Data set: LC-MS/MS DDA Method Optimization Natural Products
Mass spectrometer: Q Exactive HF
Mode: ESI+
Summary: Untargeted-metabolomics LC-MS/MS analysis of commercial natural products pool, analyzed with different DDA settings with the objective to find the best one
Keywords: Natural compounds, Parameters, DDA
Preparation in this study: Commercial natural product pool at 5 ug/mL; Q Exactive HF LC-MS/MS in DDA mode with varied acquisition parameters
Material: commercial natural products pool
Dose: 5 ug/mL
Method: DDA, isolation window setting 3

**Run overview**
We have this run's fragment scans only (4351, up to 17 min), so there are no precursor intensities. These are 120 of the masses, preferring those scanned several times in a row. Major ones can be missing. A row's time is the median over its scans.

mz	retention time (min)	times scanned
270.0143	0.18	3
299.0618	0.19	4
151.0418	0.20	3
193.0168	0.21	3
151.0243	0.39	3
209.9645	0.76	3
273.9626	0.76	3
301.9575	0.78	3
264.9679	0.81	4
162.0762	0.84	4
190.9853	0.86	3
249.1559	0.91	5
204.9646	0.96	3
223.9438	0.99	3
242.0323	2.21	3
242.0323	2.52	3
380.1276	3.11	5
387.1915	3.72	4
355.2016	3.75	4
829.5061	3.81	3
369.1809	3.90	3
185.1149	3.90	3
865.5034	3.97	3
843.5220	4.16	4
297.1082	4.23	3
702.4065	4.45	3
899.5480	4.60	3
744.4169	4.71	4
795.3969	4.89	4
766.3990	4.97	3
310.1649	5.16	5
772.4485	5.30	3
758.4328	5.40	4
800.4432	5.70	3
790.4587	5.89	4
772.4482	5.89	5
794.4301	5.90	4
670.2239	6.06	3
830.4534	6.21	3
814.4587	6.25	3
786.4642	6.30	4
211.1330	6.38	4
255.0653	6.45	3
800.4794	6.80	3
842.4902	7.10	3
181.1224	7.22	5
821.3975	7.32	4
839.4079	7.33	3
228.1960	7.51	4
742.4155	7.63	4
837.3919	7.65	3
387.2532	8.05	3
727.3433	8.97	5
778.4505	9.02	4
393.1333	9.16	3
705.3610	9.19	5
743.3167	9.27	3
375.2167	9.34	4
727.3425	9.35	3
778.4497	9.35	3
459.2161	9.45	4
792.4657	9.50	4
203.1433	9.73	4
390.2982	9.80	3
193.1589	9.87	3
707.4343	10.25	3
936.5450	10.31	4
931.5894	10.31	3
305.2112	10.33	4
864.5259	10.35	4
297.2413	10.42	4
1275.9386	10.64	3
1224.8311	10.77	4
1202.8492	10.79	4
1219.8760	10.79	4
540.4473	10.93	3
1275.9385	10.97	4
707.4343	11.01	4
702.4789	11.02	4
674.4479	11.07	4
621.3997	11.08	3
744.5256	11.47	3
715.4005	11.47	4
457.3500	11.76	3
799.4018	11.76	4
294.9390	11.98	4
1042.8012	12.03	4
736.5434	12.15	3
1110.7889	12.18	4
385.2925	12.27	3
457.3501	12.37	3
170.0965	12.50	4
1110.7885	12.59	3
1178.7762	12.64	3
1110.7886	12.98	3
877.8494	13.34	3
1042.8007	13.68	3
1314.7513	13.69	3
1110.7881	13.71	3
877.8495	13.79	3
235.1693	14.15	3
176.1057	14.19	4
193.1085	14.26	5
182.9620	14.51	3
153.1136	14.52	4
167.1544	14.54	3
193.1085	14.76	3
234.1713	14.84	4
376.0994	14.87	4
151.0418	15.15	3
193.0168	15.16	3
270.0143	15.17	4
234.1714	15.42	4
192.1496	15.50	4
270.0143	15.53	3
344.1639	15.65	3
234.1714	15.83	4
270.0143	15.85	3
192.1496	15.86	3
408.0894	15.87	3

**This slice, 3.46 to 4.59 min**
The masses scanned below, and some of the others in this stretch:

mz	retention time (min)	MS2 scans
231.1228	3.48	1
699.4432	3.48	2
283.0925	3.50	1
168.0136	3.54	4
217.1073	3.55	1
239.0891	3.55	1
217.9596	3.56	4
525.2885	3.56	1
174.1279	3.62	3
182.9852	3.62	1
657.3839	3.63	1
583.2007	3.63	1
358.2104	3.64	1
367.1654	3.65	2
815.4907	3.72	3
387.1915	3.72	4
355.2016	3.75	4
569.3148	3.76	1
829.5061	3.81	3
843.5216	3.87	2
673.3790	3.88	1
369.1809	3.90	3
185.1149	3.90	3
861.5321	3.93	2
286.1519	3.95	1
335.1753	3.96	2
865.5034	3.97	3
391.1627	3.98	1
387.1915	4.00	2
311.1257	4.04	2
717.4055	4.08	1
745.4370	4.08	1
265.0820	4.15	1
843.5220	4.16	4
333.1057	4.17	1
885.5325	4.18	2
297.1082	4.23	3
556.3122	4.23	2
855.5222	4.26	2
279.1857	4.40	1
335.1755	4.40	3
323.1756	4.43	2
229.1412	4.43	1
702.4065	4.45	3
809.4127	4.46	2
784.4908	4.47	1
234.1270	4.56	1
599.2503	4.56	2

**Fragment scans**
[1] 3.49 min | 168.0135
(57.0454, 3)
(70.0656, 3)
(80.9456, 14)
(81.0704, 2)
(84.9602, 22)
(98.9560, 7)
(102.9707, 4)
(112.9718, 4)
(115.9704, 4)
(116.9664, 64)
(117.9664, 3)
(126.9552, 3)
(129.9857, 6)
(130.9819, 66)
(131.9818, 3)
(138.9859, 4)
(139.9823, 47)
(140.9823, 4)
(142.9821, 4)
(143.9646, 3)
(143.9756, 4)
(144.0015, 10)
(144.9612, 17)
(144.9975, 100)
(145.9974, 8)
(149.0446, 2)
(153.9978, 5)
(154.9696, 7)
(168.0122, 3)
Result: Reads as inorganic or metal-containing ion. Confidence 0.80.

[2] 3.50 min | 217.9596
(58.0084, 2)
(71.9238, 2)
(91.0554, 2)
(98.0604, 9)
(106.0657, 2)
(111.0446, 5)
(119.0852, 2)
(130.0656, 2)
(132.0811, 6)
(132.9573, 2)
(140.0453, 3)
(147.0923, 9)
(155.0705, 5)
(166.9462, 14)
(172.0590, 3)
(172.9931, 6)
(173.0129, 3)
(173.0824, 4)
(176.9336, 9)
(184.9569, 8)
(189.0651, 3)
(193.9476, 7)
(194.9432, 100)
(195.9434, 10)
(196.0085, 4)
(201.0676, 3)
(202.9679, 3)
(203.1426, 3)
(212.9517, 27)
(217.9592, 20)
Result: Reads as inorganic or metal-containing ion. This scan alone may not settle the call. Confidence 0.78.

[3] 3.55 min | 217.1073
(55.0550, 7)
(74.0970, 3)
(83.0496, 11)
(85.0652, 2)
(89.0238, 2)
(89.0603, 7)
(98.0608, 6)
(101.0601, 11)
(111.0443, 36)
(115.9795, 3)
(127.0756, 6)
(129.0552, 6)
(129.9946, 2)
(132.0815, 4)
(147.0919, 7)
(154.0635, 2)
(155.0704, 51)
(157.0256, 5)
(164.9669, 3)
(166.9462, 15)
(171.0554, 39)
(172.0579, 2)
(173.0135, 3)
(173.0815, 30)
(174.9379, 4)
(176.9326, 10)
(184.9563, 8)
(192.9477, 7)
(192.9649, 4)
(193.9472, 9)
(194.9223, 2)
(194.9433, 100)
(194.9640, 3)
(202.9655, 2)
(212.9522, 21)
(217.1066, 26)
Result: Ion formula C10H17O5+; adduct and structure open. This scan alone may not settle the call. Some main peaks are unassigned, so the spectrum may be mixed.

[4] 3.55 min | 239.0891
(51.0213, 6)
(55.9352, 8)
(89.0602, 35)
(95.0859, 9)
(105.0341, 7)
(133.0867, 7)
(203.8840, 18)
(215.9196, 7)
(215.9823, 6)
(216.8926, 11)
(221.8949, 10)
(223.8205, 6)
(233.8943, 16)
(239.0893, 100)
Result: Ion formula C10H16NaO5+; adduct and structure open. This ion alone may not settle the call.

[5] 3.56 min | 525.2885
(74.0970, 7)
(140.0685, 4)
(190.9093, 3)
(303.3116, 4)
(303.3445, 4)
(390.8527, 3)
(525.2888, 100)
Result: Ion formula C22H46NaO12+; adduct and structure open. This ion alone may not settle the call.

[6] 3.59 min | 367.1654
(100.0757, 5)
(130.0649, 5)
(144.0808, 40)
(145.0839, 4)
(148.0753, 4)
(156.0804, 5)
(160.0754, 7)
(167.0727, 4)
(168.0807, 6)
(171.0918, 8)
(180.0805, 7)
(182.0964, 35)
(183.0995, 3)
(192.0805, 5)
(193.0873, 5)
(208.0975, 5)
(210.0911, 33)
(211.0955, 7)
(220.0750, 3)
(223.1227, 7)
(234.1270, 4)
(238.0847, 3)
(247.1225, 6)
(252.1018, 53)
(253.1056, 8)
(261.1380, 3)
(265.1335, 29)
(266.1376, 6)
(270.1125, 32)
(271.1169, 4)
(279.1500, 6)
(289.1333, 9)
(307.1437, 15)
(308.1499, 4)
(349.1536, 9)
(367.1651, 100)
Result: C21H23N2O4+; most likely C21H22N2O4 as [M+H]+. No structure assigned. Confidence 0.80.
Peak assignments: m/z 100.0757 C5H10NO+ | m/z 130.0649 C9H8N+ | m/z 144.0808 C10H10N+ | m/z 148.0753 C9H10NO+ | m/z 156.0804 C11H10N+ | m/z 160.0754 C10H10NO+ | m/z 168.0807 C12H10N+ | m/z 171.0918 C11H11N2+ | m/z 180.0805 C13H10N+ | m/z 182.0964 C13H12N+ | m/z 192.0805 C14H10N+ | m/z 193.0873 C11H13O3+ | m/z 208.0975 C11H14NO3+ | m/z 210.0911 C14H12NO+ | m/z 223.1227 C15H15N2+ | m/z 247.1225 C17H15N2+ | m/z 252.1018 C16H14NO2+ | m/z 265.1335 C17H17N2O+ | m/z 270.1125 C16H16NO3+ (loss of C5H7NO) | m/z 279.1500 C18H19N2O+ (loss of C3H4O3) | m/z 289.1333 C19H17N2O+ (loss of C2H6O3) | m/z 367.1651 C21H23N2O4+ precursor

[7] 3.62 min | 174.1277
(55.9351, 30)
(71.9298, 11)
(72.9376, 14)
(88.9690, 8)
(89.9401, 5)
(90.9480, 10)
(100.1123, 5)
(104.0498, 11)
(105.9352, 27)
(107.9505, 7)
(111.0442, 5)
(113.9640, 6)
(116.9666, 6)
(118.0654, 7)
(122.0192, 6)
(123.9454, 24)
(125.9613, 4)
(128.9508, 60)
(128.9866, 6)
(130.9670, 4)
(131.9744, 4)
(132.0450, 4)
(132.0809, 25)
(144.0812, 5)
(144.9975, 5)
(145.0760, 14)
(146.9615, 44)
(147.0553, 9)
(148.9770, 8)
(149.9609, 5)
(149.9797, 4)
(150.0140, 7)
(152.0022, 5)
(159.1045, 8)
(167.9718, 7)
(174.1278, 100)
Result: Best ion formula, uncertain: C12H16N+. Some main peaks are unassigned, so the spectrum may be mixed.

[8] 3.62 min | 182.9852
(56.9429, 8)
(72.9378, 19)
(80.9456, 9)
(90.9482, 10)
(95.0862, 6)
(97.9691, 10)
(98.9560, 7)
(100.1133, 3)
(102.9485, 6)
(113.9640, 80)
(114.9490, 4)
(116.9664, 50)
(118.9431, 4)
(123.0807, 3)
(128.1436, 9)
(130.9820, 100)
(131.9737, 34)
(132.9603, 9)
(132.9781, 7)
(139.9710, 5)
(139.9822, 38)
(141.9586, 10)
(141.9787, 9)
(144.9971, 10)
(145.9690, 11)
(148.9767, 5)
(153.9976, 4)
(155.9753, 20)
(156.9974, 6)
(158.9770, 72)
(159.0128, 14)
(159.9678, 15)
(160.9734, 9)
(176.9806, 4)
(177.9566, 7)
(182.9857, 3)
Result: Reads as inorganic or metal-containing ion. Confidence 0.80.

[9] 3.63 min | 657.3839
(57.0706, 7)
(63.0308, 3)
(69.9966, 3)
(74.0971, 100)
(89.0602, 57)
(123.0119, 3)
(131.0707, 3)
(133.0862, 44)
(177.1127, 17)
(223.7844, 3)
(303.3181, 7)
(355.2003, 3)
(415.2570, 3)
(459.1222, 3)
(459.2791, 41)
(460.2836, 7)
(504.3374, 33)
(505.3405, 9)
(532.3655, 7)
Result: Small ions: 133.0862 C6H13O3+, 89.0602 C4H9O2+. Commonly read as 133.0862 (polyethylene glycol unit), 89.0602 (polyethylene glycol unit), though other structures fit.

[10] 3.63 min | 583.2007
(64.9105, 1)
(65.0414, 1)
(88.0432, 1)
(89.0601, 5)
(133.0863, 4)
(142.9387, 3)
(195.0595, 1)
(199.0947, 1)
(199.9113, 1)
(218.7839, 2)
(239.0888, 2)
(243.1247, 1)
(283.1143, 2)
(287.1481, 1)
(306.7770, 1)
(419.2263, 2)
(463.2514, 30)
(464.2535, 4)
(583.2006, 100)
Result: Small ions: 133.0863 C6H13O3+, 89.0601 C4H9O2+. Commonly read as 133.0863 (polyethylene glycol unit), 89.0601 (polyethylene glycol unit), though other structures fit.

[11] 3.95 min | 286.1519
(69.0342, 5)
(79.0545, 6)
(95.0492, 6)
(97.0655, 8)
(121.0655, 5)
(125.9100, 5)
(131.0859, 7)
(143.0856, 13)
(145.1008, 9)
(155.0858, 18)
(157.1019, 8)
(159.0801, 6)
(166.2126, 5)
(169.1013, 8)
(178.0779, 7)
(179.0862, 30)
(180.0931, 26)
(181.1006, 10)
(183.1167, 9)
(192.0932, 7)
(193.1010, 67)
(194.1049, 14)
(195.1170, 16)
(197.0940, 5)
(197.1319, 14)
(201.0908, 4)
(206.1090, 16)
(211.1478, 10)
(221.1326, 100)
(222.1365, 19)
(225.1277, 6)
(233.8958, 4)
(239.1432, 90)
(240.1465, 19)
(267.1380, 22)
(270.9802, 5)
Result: Small ions: 157.1019 C12H13+, 143.0856 C11H11+, 131.0859 C10H11+, 97.0655 C6H9O+, 95.0492 C6H7O+, 79.0545 C6H7+.

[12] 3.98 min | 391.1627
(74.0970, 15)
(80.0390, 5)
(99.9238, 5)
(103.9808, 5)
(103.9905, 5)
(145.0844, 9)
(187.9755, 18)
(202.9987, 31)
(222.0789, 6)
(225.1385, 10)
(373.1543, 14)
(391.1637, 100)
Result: C21H24N2NaO4+; most likely C21H24N2O4 as [M+Na]+. No structure assigned. This ion alone may not settle the call. Confidence 0.81.
Peak assignments: m/z 74.0970 C4H12N+ | m/z 222.0789 C14H10N2O+• | m/z 225.1385 C15H17N2+ | m/z 391.1637 C21H24N2NaO4+ precursor

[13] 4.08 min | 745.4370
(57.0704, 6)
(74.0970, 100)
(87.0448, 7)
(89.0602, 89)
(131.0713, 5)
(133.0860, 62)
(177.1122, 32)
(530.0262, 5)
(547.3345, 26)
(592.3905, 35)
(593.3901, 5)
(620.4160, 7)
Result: Small ions: 133.0860 C6H13O3+, 89.0602 C4H9O2+, 74.0970 C4H12N+, 57.0704 C4H9+. Commonly read as 133.0860 (polyethylene glycol unit), 89.0602 (polyethylene glycol unit), though other structures fit.

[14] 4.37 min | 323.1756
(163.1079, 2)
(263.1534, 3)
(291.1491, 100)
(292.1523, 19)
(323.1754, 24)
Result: C20H23N2O2+; most likely C20H22N2O2 as [M+H]+. No structure assigned. Confidence 1.00.
Peak assignments: m/z 291.1491 C19H19N2O+ (loss of CH4O) | m/z 323.1754 C20H23N2O2+ precursor
Ranked candidates for C20H22N2O2 [M+H]+: Akuammicine, CC=C1CN2CCC34C(=C(C(=O)OC)C1CC23)Nc1ccccc14: 48% | CC=C1CN2CCC34CC2C1C(C(=O)OC)=C3Nc1ccccc14: 6% | other: 46%

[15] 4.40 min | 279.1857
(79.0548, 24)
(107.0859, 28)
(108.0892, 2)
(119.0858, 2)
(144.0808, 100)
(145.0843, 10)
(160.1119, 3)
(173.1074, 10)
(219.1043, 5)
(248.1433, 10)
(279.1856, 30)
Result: C19H23N2+; most likely C19H22N2 as [M+H]+. No structure assigned. Confidence 0.91.
Peak assignments: m/z 79.0548 C6H7+ | m/z 107.0859 C8H11+ | m/z 144.0808 C10H10N+ | m/z 173.1074 C11H13N2+ | m/z 248.1433 C18H18N+ (loss of CH5N) | m/z 279.1856 C19H23N2+ precursor
Ranked candidates for C19H22N2 [M+H]+: CCC1=CC2CC3c4[nH]c5ccccc5c4CCN(C2)C13: 33% | CCC12C=CC3C(C1)c1[nH]c4ccccc4c1CCN3C2: 6% | CC1=CCC2C(C1)CN1CCc3c([nH]c4ccccc34)C21: 5% | CCC1=CC2CCC1N1CCc3c([nH]c4ccccc34)C21 (in silico): 3% | other: 53%

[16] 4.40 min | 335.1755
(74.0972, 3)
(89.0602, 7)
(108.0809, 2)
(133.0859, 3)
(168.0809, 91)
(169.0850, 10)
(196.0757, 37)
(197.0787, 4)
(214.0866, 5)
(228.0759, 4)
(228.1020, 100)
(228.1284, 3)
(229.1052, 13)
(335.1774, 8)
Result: Ion formula C21H23N2O2+; adduct and structure open. May be an in-source fragment. Confidence 1.00.
Peak assignments: m/z 168.0809 C12H10N+ | m/z 196.0757 C13H10NO+ | m/z 214.0866 C13H12NO2+ | m/z 228.1020 C14H14NO2+ | m/z 335.1774 C21H23N2O2+ precursor

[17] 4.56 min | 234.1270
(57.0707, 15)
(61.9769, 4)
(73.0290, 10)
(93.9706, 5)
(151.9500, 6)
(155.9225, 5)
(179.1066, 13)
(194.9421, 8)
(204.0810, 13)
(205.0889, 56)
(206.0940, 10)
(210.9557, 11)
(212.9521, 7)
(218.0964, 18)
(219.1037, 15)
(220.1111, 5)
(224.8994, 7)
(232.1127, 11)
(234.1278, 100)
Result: Best ion formula, uncertain: C17H16N+. Confidence 0.51.
Peak assignments: m/z 57.0707 C4H9+ | m/z 204.0810 C15H10N+ (loss of C2H6) | m/z 205.0889 C15H11N+• | m/z 218.0964 C16H12N+ (loss of CH4) | m/z 234.1278 C17H16N+ precursor

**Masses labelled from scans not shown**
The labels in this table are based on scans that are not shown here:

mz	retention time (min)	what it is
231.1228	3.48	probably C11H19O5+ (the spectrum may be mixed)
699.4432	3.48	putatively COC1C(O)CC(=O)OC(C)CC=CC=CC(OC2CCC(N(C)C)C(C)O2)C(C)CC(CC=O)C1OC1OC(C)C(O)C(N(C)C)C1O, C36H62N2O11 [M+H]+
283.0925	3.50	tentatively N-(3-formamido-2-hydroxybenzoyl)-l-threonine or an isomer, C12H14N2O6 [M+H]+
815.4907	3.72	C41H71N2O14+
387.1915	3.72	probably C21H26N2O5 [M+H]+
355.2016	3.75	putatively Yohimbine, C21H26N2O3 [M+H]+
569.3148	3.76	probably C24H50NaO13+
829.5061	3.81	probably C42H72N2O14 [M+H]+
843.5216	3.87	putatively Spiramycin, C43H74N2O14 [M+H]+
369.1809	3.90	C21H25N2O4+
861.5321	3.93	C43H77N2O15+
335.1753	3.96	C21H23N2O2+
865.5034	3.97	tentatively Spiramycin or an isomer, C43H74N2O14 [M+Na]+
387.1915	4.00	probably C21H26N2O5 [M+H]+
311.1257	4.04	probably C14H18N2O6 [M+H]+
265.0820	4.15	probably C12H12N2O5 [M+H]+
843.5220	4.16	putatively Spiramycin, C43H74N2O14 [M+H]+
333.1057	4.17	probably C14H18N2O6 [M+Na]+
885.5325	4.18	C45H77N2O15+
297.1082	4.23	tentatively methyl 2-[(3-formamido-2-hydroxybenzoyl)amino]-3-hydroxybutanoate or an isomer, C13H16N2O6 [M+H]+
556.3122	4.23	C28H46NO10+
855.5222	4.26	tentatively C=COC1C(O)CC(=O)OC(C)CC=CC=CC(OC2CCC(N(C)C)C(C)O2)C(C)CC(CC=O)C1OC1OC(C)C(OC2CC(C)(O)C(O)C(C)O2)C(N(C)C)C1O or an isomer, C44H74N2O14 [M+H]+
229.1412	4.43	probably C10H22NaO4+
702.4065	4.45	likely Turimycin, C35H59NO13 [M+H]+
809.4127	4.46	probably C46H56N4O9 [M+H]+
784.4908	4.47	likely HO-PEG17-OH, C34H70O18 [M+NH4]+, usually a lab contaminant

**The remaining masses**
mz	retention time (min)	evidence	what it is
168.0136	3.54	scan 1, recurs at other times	probably an inorganic or metal-containing ion (perhaps background, or a peak's tail)
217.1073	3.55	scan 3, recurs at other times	probably C10H17O5+ (the spectrum may be mixed) (perhaps background, or a peak's tail)
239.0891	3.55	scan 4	probably C10H16NaO5+
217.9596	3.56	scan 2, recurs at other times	probably an inorganic or metal-containing ion (perhaps background, or a peak's tail)
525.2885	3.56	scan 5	probably C22H46NaO12+
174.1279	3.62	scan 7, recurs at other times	tentatively C12H16N+ (the spectrum may be mixed) (perhaps background, or a peak's tail)
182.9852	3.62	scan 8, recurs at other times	probably an inorganic or metal-containing ion (perhaps background, or a peak's tail)
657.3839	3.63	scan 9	unassigned
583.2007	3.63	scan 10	unassigned
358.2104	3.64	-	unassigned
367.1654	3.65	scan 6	probably C21H22N2O4 [M+H]+
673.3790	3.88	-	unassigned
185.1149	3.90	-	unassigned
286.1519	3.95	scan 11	unassigned
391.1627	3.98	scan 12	probably C21H24N2O4 [M+Na]+
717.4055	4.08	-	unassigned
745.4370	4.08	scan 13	unassigned
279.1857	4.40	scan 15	probably C19H22N2 [M+H]+
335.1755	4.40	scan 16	C21H23N2O2+
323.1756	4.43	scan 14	probably C20H22N2O2 [M+H]+
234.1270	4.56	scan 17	tentatively C17H16N+
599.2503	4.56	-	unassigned